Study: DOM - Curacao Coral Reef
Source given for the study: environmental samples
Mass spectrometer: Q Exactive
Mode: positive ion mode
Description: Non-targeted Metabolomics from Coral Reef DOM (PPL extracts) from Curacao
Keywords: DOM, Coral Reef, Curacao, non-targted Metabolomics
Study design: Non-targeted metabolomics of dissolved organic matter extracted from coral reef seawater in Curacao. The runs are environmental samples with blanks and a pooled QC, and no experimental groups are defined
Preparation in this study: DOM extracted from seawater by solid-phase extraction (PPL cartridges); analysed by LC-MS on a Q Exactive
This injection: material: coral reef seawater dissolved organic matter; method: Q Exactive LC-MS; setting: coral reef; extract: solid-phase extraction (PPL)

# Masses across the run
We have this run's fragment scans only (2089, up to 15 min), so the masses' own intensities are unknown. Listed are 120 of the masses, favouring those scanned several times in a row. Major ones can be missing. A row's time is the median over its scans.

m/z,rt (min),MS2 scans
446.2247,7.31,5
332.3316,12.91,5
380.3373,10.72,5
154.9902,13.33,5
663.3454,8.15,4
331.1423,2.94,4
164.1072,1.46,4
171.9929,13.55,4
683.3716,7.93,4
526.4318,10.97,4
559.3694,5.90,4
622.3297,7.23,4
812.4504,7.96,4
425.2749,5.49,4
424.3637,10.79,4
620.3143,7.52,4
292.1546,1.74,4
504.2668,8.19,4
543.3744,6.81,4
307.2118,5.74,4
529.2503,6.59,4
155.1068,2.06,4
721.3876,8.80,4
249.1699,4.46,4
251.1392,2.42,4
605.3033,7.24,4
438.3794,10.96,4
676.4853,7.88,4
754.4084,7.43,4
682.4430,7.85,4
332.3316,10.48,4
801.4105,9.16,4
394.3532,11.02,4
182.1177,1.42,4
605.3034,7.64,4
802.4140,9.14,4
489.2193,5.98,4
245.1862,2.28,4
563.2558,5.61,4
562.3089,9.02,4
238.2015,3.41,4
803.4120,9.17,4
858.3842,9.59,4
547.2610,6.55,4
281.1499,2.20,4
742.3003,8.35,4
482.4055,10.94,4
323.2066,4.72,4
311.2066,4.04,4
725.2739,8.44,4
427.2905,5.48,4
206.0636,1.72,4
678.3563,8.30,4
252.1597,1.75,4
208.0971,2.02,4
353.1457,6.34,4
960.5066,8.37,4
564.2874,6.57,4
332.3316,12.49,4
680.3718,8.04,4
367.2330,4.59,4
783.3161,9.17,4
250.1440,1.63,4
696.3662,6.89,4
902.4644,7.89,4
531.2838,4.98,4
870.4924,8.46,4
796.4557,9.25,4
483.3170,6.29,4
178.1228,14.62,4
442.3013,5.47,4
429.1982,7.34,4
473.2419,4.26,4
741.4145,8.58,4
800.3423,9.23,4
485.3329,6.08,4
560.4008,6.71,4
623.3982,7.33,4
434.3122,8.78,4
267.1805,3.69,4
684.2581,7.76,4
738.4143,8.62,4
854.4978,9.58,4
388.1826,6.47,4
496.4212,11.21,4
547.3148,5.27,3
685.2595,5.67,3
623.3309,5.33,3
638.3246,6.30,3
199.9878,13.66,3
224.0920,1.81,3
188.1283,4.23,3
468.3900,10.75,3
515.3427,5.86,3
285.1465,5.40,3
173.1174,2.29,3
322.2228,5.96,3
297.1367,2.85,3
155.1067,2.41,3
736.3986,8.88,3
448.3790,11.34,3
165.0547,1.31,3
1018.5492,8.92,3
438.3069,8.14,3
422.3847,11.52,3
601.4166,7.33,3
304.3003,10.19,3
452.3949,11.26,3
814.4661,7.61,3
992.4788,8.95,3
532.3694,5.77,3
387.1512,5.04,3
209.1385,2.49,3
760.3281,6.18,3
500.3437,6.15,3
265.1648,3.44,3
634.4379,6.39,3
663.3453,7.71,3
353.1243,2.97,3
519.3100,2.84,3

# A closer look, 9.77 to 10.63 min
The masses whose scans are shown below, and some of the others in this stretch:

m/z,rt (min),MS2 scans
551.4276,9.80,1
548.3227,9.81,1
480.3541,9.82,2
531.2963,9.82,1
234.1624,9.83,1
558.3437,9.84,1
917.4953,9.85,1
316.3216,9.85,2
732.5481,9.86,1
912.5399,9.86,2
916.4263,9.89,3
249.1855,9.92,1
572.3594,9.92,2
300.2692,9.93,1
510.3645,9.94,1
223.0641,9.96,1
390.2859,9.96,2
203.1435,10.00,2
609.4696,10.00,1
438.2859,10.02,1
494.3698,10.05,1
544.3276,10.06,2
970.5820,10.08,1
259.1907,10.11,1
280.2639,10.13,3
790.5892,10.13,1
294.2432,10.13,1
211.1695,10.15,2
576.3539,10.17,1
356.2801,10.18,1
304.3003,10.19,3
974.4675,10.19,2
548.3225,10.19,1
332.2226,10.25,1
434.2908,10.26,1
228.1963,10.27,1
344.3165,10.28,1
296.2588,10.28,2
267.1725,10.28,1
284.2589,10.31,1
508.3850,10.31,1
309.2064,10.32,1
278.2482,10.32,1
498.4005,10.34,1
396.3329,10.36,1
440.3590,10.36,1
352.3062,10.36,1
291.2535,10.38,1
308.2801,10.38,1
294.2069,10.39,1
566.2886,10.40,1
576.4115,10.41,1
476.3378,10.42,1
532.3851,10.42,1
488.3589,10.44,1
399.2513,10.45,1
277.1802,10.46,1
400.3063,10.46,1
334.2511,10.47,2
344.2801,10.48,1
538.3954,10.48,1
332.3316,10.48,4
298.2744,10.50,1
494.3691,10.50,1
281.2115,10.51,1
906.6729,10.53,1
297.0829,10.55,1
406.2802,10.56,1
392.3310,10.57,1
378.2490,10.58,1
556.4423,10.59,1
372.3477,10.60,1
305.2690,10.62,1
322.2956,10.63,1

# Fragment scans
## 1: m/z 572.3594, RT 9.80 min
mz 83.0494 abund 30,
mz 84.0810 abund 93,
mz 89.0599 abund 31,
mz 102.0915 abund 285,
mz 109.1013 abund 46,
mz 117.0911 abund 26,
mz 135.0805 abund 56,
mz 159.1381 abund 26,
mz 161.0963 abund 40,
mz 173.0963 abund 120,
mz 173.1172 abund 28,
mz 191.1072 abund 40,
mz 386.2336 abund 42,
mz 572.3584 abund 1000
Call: Tentative composition C33H50NO7+.
Fragment ions: 572.3584: precursor; 386.2336: C23H32NO4+; 191.1072: C12H15O2+; 173.1172: C9H17O3+; 173.0963: C12H13O+; 161.0963: C11H13O+; 159.1381: C9H19O2+; 135.0805: C9H11O+; 117.0911: C6H13O2+; 109.1013: C8H13+; 102.0915: C5H12NO+; 84.0810: C5H10N+; 83.0494: C5H7O+

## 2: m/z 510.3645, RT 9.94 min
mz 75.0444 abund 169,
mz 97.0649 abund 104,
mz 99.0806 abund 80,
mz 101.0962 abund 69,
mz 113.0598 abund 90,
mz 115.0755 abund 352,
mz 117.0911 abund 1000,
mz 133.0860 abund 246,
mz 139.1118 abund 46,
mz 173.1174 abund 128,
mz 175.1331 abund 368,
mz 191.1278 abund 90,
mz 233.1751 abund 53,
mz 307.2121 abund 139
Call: Ion C25H52NO9+, likely [M+NH4]+ of C25H48O9; structure open.
Fragment ions: 307.2121: C15H31O6+; 233.1751: C12H25O4+; 191.1278: C9H19O4+; 175.1331: C9H19O3+; 173.1174: C9H17O3+; 139.1118: C9H15O+; 133.0860: C6H13O3+; 117.0911: C6H13O2+; 115.0755: C6H11O2+; 113.0598: C6H9O2+; 101.0962: C6H13O+; 99.0806: C6H11O+; 97.0649: C6H9O+; 75.0444: C3H7O2+

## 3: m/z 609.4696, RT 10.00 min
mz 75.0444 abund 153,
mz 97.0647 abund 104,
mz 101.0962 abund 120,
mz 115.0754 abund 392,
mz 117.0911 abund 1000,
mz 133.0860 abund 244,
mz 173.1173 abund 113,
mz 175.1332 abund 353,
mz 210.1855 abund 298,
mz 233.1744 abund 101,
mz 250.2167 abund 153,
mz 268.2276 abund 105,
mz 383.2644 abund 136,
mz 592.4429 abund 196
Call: Mass differences fit NH3 to 592.4429. By mass alone: 173.1173 C9H17O3+, 133.0860 C6H13O3+, 117.0911 C6H13O2+, 115.0754 C6H11O2+, 101.0962 C6H13O+, 97.0647 C6H9O+, 75.0444 C3H7O2+. Ranked ion formulas (unconfirmed): C31H65N2O9+, score 0.46.

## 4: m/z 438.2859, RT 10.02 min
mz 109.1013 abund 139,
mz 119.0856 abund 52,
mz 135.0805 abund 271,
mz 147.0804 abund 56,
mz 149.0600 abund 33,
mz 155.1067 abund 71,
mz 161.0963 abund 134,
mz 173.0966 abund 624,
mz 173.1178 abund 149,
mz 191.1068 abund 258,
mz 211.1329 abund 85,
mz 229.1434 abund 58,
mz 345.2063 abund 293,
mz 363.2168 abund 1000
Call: Ion C24H40NO6+, likely [M+NH4]+ of C24H36O6; structure open.
Fragment ions: 363.2168: C21H31O5+ (C3H9NO lost); 345.2063: C21H29O4+; 229.1434: C12H21O4+; 211.1329: C12H19O3+; 191.1068: C12H15O2+; 173.1178: C9H17O3+; 173.0966: C12H13O+; 161.0963: C11H13O+; 155.1067: C9H15O2+; 147.0804: C10H11O+; 135.0805: C9H11O+; 119.0856: C9H11+; 109.1013: C8H13+

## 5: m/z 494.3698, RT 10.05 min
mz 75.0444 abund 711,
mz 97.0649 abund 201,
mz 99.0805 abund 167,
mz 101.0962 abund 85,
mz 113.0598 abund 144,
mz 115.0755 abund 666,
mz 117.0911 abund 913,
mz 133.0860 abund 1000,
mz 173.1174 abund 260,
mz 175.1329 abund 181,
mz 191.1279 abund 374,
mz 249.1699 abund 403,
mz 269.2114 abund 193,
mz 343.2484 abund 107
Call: Ion C25H52NO8+, likely [M+NH4]+ of C25H48O8; structure open.
Fragment ions: 269.2114: C16H29O3+; 249.1699: C12H25O5+; 191.1279: C9H19O4+; 175.1329: C9H19O3+; 173.1174: C9H17O3+; 133.0860: C6H13O3+; 117.0911: C6H13O2+; 115.0755: C6H11O2+; 113.0598: C6H9O2+; 101.0962: C6H13O+; 99.0805: C6H11O+; 97.0649: C6H9O+; 75.0444: C3H7O2+

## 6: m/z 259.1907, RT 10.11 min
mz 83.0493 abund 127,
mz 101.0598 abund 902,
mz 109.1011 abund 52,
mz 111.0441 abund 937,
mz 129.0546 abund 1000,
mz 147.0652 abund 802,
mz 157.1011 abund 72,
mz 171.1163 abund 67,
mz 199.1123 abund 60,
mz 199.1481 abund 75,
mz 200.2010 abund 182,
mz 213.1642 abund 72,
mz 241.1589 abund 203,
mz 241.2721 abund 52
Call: Ion C14H27O4+, likely [M+H]+ of C14H26O4; structure open.
Fragment ions: 171.1163: C13H15+; 157.1011: C12H13+; 147.0652: C6H11O4+; 129.0546: C6H9O3+; 111.0441: C6H7O2+; 109.1011: C8H13+; 101.0598: C5H9O2+; 83.0493: C5H7O+

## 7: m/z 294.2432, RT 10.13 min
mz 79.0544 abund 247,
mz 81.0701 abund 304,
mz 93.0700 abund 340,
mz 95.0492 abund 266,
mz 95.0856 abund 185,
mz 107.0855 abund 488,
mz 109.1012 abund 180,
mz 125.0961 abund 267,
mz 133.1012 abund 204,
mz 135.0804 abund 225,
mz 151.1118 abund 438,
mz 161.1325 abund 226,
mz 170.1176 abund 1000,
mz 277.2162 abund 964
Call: Ion formula C18H32NO2+; adduct and structure open.
Fragment ions: 277.2162: C18H29O2+ (NH3 lost); 170.1176: C9H16NO2+; 161.1325: C12H17+; 151.1118: C10H15O+; 135.0804: C9H11O+; 133.1012: C10H13+; 125.0961: C8H13O+; 109.1012: C8H13+; 107.0855: C8H11+; 95.0856: C7H11+; 95.0492: C6H7O+; 93.0700: C7H9+; 81.0701: C6H9+; 79.0544: C6H7+

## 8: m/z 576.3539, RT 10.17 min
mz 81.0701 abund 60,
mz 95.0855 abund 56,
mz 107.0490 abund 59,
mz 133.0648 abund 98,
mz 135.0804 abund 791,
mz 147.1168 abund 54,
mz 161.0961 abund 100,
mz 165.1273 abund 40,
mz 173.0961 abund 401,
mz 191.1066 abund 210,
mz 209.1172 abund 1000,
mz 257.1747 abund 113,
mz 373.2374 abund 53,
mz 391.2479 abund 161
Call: Ion C32H50NO8+, likely [M+NH4]+ of C32H46O8; structure open.
Fragment ions: 391.2479: C23H35O5+; 373.2374: C23H33O4+; 257.1747: C14H25O4+; 209.1172: C12H17O3+; 191.1066: C12H15O2+; 173.0961: C12H13O+; 165.1273: C11H17O+; 161.0961: C11H13O+; 147.1168: C11H15+; 135.0804: C9H11O+; 133.0648: C9H9O+; 107.0490: C7H7O+; 95.0855: C7H11+; 81.0701: C6H9+
Possible structures for C32H46O8 [M+NH4]+ (probability): 16% CC(C)(c1ccc(OCC(O)CO)cc1)c1ccc(OCC(O)COC(=O)CCCCCCCCC2CO2)cc1 (in silico); 84% something else

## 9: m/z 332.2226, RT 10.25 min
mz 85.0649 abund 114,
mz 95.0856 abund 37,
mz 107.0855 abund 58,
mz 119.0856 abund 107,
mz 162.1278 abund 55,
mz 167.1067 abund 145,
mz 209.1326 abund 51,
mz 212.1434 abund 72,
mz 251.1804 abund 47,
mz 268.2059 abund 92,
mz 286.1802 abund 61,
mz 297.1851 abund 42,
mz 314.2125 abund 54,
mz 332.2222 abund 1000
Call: Ion formula C20H30NO3+; adduct and structure open.
Fragment ions: 332.2222: precursor; 314.2125: C20H28NO2+ (H2O lost); 297.1851: C20H25O2+ (H2O + NH3 lost); 286.1802: C18H24NO2+ (C2H6O lost); 268.2059: C19H26N+ (CH2O2 + H2O lost); 251.1804: C19H23+; 212.1434: C15H18N+; 167.1067: C10H15O2+; 162.1278: C11H16N+; 119.0856: C9H11+; 107.0855: C8H11+; 95.0856: C7H11+; 85.0649: C5H9O+

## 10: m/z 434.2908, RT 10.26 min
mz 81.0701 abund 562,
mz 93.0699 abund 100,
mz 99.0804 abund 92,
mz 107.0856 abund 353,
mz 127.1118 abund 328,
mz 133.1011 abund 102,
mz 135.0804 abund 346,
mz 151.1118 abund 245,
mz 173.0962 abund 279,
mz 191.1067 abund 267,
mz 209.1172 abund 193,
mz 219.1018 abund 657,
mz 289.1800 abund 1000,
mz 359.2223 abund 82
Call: Ion formula C25H40NO5+; adduct and structure open.
Fragment ions: 359.2223: C22H31O4+ (C3H9NO lost); 289.1800: C18H25O3+; 219.1018: C13H15O3+; 209.1172: C12H17O3+; 191.1067: C12H15O2+; 173.0962: C12H13O+; 151.1118: C10H15O+; 135.0804: C9H11O+; 133.1011: C10H13+; 127.1118: C8H15O+; 107.0856: C8H11+; 99.0804: C6H11O+; 93.0699: C7H9+; 81.0701: C6H9+

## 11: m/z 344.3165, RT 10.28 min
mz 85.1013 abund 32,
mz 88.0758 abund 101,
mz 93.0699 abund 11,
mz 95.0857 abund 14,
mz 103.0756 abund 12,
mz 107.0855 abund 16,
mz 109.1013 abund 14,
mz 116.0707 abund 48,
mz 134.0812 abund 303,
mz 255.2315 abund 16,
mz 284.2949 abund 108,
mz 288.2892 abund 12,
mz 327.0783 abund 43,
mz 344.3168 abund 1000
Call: Ion C20H42NO3+, likely [M+H]+ of C20H41NO3; structure open.
Fragment ions: 344.3168: precursor; 284.2949: C18H38NO+ (C2H4O2 lost); 255.2315: C16H31O2+ (C4H11NO lost); 134.0812: C5H12NO3+; 116.0707: C5H10NO2+; 109.1013: C8H13+; 107.0855: C8H11+; 95.0857: C7H11+; 88.0758: C4H10NO+; 85.1013: C6H13+

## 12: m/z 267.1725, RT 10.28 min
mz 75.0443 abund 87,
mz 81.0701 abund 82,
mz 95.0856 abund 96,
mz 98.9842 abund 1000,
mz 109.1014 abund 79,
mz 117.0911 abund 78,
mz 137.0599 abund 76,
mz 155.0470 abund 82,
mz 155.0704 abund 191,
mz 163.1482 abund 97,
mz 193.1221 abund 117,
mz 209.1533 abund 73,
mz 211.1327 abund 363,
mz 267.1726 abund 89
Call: Ion C12H28O4P+, likely [M+H]+ of C12H27O4P; structure open. Likely class: Organic phosphoric acids and derivatives.
Fragment ions: 267.1726: precursor; 163.1482: C12H19+; 155.0470: C4H12O4P+; 109.1014: C8H13+; 98.9842: H4O4P+; 95.0856: C7H11+; 81.0701: C6H9+
Possible structures for C12H27O4P [M+H]+ (probability): 43% Tributyl phosphate, CCCCOP(=O)(OCCCC)OCCCC; 5% Triisobutyl phosphate, CC(C)COP(=O)(OCC(C)C)OCC(C)C; 52% something else

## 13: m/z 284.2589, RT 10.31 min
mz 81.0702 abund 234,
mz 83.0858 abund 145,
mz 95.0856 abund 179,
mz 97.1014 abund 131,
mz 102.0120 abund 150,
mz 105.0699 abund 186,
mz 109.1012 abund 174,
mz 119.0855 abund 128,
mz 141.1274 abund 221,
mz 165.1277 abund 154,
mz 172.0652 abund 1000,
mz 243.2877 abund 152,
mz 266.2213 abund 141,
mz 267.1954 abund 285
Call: Tentative composition C17H34NO2+.

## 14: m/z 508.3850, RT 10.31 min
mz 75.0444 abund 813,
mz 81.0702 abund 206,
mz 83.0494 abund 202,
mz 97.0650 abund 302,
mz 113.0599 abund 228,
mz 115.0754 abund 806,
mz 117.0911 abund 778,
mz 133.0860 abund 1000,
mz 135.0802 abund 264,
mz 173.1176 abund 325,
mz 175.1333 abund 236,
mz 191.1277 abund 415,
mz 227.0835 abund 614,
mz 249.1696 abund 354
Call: Ranked ion formulas (unconfirmed): C26H54NO8+, score 0.78. Top candidate: [M+NH4]+ of C26H50O8. Assuming C26H54NO8+: assigned ions: 249.1696 C12H25O5+, 191.1277 C9H19O4+, 175.1333 C9H19O3+, 173.1176 C9H17O3+, 135.0802 C9H11O+, 133.0860 C6H13O3+, 117.0911 C6H13O2+, 115.0754 C6H11O2+, 113.0599 C6H9O2+, 97.0650 C6H9O+, 83.0494 C5H7O+, 81.0702 C6H9+, 75.0444 C3H7O2+.

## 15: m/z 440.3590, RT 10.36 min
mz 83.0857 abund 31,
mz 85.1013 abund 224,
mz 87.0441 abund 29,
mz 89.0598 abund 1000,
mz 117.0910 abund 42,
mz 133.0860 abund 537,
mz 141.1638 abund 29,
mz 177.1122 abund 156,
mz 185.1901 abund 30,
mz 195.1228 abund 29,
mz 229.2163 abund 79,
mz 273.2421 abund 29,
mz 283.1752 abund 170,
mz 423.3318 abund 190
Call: Ion C22H50NO7+, likely [M+NH4]+ of C22H46O7; structure open. Likely class: Organooxygen compounds.
Fragment ions: 423.3318: C22H47O7+ (NH3 lost); 283.1752: C12H27O7+; 229.2163: C14H29O2+; 177.1122: C8H17O4+; 133.0860: C6H13O3+; 117.0910: C6H13O2+; 89.0598: C4H9O2+; 85.1013: C6H13+
Possible structures for C22H46O7 [M+NH4]+ (probability): 45% CCCCCCCCCCOCCOCCOCCOCCOCCOCCO; 6% CC(C)CCCCCCCOCCOCCOCCOCCOCCOCCO; 49% something else

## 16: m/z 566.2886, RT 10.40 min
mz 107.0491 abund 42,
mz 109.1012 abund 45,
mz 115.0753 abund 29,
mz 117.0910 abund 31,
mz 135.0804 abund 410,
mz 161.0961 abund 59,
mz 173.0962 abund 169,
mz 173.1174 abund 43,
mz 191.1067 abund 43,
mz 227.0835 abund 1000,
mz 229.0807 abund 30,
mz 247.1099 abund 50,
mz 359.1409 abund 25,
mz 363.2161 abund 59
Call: By mass alone: 135.0804 C9H11O+. Ranked ion formulas (unconfirmed): C29H45NO8P+, score 0.48.

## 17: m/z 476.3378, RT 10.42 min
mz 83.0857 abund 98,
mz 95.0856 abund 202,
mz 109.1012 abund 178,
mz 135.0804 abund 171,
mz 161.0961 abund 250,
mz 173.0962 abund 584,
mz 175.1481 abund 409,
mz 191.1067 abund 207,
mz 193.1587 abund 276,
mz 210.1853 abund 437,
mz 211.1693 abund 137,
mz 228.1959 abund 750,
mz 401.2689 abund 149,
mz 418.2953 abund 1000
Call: Ion formula C28H46NO5+; adduct and structure open.
Fragment ions: 418.2953: C25H40NO4+ (C3H6O lost); 401.2689: C25H37O4+ (C3H9NO lost); 228.1959: C13H26NO2+; 211.1693: C13H23O2+; 210.1853: C13H24NO+; 193.1587: C13H21O+; 191.1067: C12H15O2+; 175.1481: C13H19+; 173.0962: C12H13O+; 161.0961: C11H13O+; 135.0804: C9H11O+; 109.1012: C8H13+; 95.0856: C7H11+; 83.0857: C6H11+

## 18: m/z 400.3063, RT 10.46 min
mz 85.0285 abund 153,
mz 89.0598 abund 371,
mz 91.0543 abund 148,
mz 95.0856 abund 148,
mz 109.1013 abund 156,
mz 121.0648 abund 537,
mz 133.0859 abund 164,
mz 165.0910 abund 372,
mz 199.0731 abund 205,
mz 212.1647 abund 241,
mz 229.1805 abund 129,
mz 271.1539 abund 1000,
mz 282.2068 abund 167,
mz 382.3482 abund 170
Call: Ion formula C22H42NO5+; adduct and structure open.
Fragment ions: 282.2068: C16H28NO3+; 271.1539: C14H23O5+; 229.1805: C13H25O3+; 212.1647: C12H22NO2+; 165.0910: C10H13O2+; 121.0648: C8H9O+; 109.1013: C8H13+; 95.0856: C7H11+; 91.0543: C7H7+; 85.0285: C4H5O2+

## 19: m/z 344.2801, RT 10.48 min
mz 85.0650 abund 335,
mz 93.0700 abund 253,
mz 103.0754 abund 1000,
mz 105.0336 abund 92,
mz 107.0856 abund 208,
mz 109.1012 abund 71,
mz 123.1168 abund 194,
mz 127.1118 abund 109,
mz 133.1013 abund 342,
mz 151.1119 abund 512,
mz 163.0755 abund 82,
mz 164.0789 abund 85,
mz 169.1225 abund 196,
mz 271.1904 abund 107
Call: Ion formula C19H38NO4+; adduct and structure open.
Fragment ions: 271.1904: C15H27O4+ (C4H11N lost); 169.1225: C10H17O2+; 163.0755: C10H11O2+; 151.1119: C10H15O+; 133.1013: C10H13+; 127.1118: C8H15O+; 123.1168: C9H15+; 109.1012: C8H13+; 107.0856: C8H11+; 105.0336: C7H5O+; 103.0754: C5H11O2+; 93.0700: C7H9+; 85.0650: C5H9O+

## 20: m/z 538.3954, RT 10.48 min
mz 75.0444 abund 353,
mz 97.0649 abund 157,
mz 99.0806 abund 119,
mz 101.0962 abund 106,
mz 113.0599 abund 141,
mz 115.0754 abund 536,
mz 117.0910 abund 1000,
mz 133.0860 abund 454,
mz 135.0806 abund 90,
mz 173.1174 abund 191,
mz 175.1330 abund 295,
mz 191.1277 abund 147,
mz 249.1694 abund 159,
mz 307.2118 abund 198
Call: Ion C27H56NO9+, likely [M+NH4]+ of C27H52O9; structure open.
Fragment ions: 307.2118: C15H31O6+; 249.1694: C12H25O5+; 191.1277: C9H19O4+; 175.1330: C9H19O3+; 173.1174: C9H17O3+; 135.0806: C9H11O+; 133.0860: C6H13O3+; 117.0910: C6H13O2+; 115.0754: C6H11O2+; 113.0599: C6H9O2+; 101.0962: C6H13O+; 99.0806: C6H11O+; 97.0649: C6H9O+; 75.0444: C3H7O2+

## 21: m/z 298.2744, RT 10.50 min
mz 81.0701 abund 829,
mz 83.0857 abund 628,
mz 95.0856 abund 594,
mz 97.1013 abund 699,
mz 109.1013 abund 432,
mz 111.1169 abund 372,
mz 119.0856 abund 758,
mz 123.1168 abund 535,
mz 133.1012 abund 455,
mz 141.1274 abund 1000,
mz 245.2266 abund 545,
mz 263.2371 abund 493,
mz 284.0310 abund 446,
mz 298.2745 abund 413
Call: Ion formula C18H36NO2+; adduct and structure open. Likely class: Fatty Acyls.
Fragment ions: 298.2745: precursor; 263.2371: C18H31O+ (H2O + NH3 lost); 245.2266: C18H29+ (2 H2O + NH3 lost); 141.1274: C9H17O+; 133.1012: C10H13+; 123.1168: C9H15+; 119.0856: C9H11+; 111.1169: C8H15+; 109.1013: C8H13+; 97.1013: C7H13+; 95.0856: C7H11+; 83.0857: C6H11+; 81.0701: C6H9+

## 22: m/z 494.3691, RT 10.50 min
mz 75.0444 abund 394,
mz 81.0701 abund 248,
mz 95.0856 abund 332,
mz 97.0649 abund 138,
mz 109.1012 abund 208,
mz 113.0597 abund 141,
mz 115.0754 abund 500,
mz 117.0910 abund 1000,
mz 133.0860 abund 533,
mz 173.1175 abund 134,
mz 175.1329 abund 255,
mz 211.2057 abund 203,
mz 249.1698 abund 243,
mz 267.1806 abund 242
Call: Ion C25H52NO8+, likely [M+NH4]+ of C25H48O8; structure open.
Fragment ions: 267.1806: C12H27O6+; 249.1698: C12H25O5+; 211.2057: C14H27O+; 175.1329: C9H19O3+; 173.1175: C9H17O3+; 133.0860: C6H13O3+; 117.0910: C6H13O2+; 115.0754: C6H11O2+; 113.0597: C6H9O2+; 109.1012: C8H13+; 97.0649: C6H9O+; 95.0856: C7H11+; 81.0701: C6H9+; 75.0444: C3H7O2+

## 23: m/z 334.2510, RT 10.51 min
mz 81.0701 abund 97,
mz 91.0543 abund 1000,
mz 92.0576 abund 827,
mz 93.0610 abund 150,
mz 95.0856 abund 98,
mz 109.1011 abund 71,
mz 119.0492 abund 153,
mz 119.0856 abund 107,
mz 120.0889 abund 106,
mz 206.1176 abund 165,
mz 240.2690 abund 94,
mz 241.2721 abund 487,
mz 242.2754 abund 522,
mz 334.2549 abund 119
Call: By mass alone: 119.0856 C9H11+, 109.1011 C8H13+, 95.0856 C7H11+, 91.0543 C7H7+, 81.0701 C6H9+.

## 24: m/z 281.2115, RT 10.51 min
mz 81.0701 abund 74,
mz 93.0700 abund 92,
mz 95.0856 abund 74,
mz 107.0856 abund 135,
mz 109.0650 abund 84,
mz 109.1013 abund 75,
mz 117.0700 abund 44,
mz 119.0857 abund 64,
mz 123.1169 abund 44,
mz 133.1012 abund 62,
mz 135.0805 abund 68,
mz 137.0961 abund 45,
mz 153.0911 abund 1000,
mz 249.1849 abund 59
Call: Ion formula C17H29O3+; adduct and structure open.
Fragment ions: 249.1849: C16H25O2+ (CH4O lost); 153.0911: C9H13O2+; 137.0961: C9H13O+; 135.0805: C9H11O+; 133.1012: C10H13+; 123.1169: C9H15+; 119.0857: C9H11+; 117.0700: C9H9+; 109.1013: C8H13+; 109.0650: C7H9O+; 107.0856: C8H11+; 95.0856: C7H11+; 93.0700: C7H9+; 81.0701: C6H9+

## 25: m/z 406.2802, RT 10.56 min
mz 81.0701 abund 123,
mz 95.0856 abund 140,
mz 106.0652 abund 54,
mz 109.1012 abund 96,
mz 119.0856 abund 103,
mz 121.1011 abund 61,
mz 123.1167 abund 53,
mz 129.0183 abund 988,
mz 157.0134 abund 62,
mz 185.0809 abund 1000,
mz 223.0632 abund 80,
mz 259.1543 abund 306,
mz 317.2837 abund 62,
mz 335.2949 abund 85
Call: Ion C20H40NO7+, likely [M+NH4]+ of C20H36O7; structure open. Likely class: Carboxylic acids and derivatives.
Fragment ions: 259.1543: C13H23O5+; 185.0809: C9H13O4+; 157.0134: C6H5O5+; 129.0183: C5H5O4+; 123.1167: C9H15+; 121.1011: C9H13+; 119.0856: C9H11+; 109.1012: C8H13+; 95.0856: C7H11+; 81.0701: C6H9+
Possible structures for C20H36O7 [M+NH4]+ (probability): 28% CCCCCCOC(=O)C(O)(CC(=O)OCCCC)CC(=O)OCCCC; 15% CCCCCCOC(=O)CC(O)(CC(=O)OCCCC)C(=O)OCCCC (in silico); 4% tributyl 2-ethoxypropane-1,2,3-tricarboxylate, CCCCOC(=O)CC(CC(=O)OCCCC)(OCC)C(=O)OCCCC; 53% something else

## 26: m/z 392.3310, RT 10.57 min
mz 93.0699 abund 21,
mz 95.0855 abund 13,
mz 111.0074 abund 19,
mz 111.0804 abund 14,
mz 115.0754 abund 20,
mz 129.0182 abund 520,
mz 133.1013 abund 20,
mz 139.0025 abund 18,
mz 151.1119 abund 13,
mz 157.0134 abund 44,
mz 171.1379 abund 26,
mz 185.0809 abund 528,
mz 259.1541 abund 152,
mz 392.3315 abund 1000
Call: By mass alone: 171.1379 C10H19O2+, 157.0134 C6H5O5+, 129.0182 C5H5O4+.

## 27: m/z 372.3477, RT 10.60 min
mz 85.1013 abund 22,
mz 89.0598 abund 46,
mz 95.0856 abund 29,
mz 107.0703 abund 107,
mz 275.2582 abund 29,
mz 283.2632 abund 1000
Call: Tentatively 2-hexadecanoyloxyethyl-(2-hydroxyethyl)-dimethylazanium, CCCCCCCCCCCCCCCC(=O)OCC[N+](C)(C)CCO or a related isomer (C22H46NO3, [M]+).
Fragment ions: 283.2632: C18H35O2+ (C4H11NO lost); 107.0703: C4H11O3+

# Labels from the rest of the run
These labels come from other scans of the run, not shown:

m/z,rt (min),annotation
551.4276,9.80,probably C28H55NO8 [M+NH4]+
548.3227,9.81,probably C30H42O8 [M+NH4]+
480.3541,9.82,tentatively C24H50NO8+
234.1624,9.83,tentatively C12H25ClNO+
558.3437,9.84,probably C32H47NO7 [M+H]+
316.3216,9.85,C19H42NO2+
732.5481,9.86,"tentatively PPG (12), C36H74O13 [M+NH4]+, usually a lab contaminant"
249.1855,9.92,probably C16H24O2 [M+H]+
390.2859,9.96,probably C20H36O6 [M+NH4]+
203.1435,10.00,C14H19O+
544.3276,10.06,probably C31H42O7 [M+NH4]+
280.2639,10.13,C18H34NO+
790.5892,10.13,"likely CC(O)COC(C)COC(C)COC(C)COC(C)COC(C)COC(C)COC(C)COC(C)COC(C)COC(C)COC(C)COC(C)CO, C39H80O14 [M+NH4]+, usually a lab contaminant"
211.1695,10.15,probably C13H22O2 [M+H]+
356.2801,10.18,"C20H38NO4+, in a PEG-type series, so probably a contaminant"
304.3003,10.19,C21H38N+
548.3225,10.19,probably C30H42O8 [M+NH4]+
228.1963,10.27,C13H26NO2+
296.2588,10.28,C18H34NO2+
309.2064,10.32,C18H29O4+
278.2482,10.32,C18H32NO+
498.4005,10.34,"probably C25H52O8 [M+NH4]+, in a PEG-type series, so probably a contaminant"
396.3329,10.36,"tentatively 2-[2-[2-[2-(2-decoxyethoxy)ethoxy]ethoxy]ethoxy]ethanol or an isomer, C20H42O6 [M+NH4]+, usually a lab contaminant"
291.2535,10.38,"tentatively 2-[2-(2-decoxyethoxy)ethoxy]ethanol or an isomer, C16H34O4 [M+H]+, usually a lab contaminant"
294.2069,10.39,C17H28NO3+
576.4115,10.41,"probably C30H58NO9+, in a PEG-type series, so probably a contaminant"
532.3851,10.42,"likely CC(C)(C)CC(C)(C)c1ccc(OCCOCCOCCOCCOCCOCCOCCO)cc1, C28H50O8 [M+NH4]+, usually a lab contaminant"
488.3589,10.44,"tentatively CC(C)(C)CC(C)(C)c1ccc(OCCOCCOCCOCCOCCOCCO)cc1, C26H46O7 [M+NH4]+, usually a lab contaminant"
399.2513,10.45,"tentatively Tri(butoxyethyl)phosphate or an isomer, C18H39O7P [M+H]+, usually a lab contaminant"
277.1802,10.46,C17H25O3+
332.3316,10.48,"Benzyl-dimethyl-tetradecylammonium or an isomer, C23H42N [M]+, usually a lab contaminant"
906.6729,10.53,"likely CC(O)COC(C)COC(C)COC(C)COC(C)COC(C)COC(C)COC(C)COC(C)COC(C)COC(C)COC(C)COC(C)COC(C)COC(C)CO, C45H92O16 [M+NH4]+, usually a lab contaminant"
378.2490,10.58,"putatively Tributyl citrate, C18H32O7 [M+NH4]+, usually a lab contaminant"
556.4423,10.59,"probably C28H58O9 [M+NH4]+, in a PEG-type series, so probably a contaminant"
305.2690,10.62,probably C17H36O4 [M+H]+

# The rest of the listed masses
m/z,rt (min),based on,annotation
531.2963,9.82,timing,probably [M+H]+ of the molecule that gives 548.3227 (C30H42O8)
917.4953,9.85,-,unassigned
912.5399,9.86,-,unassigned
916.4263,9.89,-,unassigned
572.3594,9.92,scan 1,tentatively C33H50NO7+
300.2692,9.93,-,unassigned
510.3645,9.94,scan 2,probably C25H48O9 [M+NH4]+
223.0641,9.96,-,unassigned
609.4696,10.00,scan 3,unassigned
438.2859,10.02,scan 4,probably C24H36O6 [M+NH4]+
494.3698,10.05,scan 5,probably C25H48O8 [M+NH4]+
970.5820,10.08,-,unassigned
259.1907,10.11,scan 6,probably C14H26O4 [M+H]+
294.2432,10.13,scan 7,C18H32NO2+
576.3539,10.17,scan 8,probably C32H46O8 [M+NH4]+
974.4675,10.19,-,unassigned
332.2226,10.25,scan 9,C20H30NO3+
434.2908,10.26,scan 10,C25H40NO5+
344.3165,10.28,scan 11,probably C20H41NO3 [M+H]+
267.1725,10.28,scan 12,probably C12H27O4P [M+H]+
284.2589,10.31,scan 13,tentatively C17H34NO2+
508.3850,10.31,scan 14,unassigned
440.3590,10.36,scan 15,"probably C22H46O7 [M+NH4]+, in a PEG-type series, so probably a contaminant"
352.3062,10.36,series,"likely an ethoxylated polymer, in a series 44.026 Da apart in neutral mass"
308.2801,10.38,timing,"probably [M+NH4]+ of the molecule that gives 291.2535 (tentatively 2-[2-(2-decoxyethoxy)ethoxy]ethanol or an isomer), usually a lab contaminant"
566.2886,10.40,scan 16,unassigned
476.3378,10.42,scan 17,C28H46NO5+
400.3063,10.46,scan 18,"C22H42NO5+, in a PEG-type series, so probably a contaminant"
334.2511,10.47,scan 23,unassigned
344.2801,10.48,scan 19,C19H38NO4+
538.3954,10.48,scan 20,probably C27H52O9 [M+NH4]+
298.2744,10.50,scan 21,C18H36NO2+
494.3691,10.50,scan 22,probably C25H48O8 [M+NH4]+
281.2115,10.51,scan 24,C17H29O3+
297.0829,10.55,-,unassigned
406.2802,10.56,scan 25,probably C20H36O7 [M+NH4]+
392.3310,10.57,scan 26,unassigned
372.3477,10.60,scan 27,"tentatively 2-hexadecanoyloxyethyl-(2-hydroxyethyl)-dimethylazanium or an isomer, C22H46NO3 [M]+"
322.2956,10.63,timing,probably [M+NH4]+ of the molecule that gives 305.2690 (C17H36O4)

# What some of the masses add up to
- At 9.81 min, 2 masses probably come from one molecule, C30H42O8: 548.3227 [M+NH4]+ and 531.2963 [M+H]+.
- At 10.38 min, 2 masses probably come from one molecule, tentatively 2-[2-(2-decoxyethoxy)ethoxy]ethanol or an isomer (C16H34O4), usually a lab contaminant: 291.2535 [M+H]+ and 308.2801 [M+NH4]+.
- At 10.62 min, 2 masses probably come from one molecule, C17H36O4: 305.2690 [M+H]+ and 322.2956 [M+NH4]+.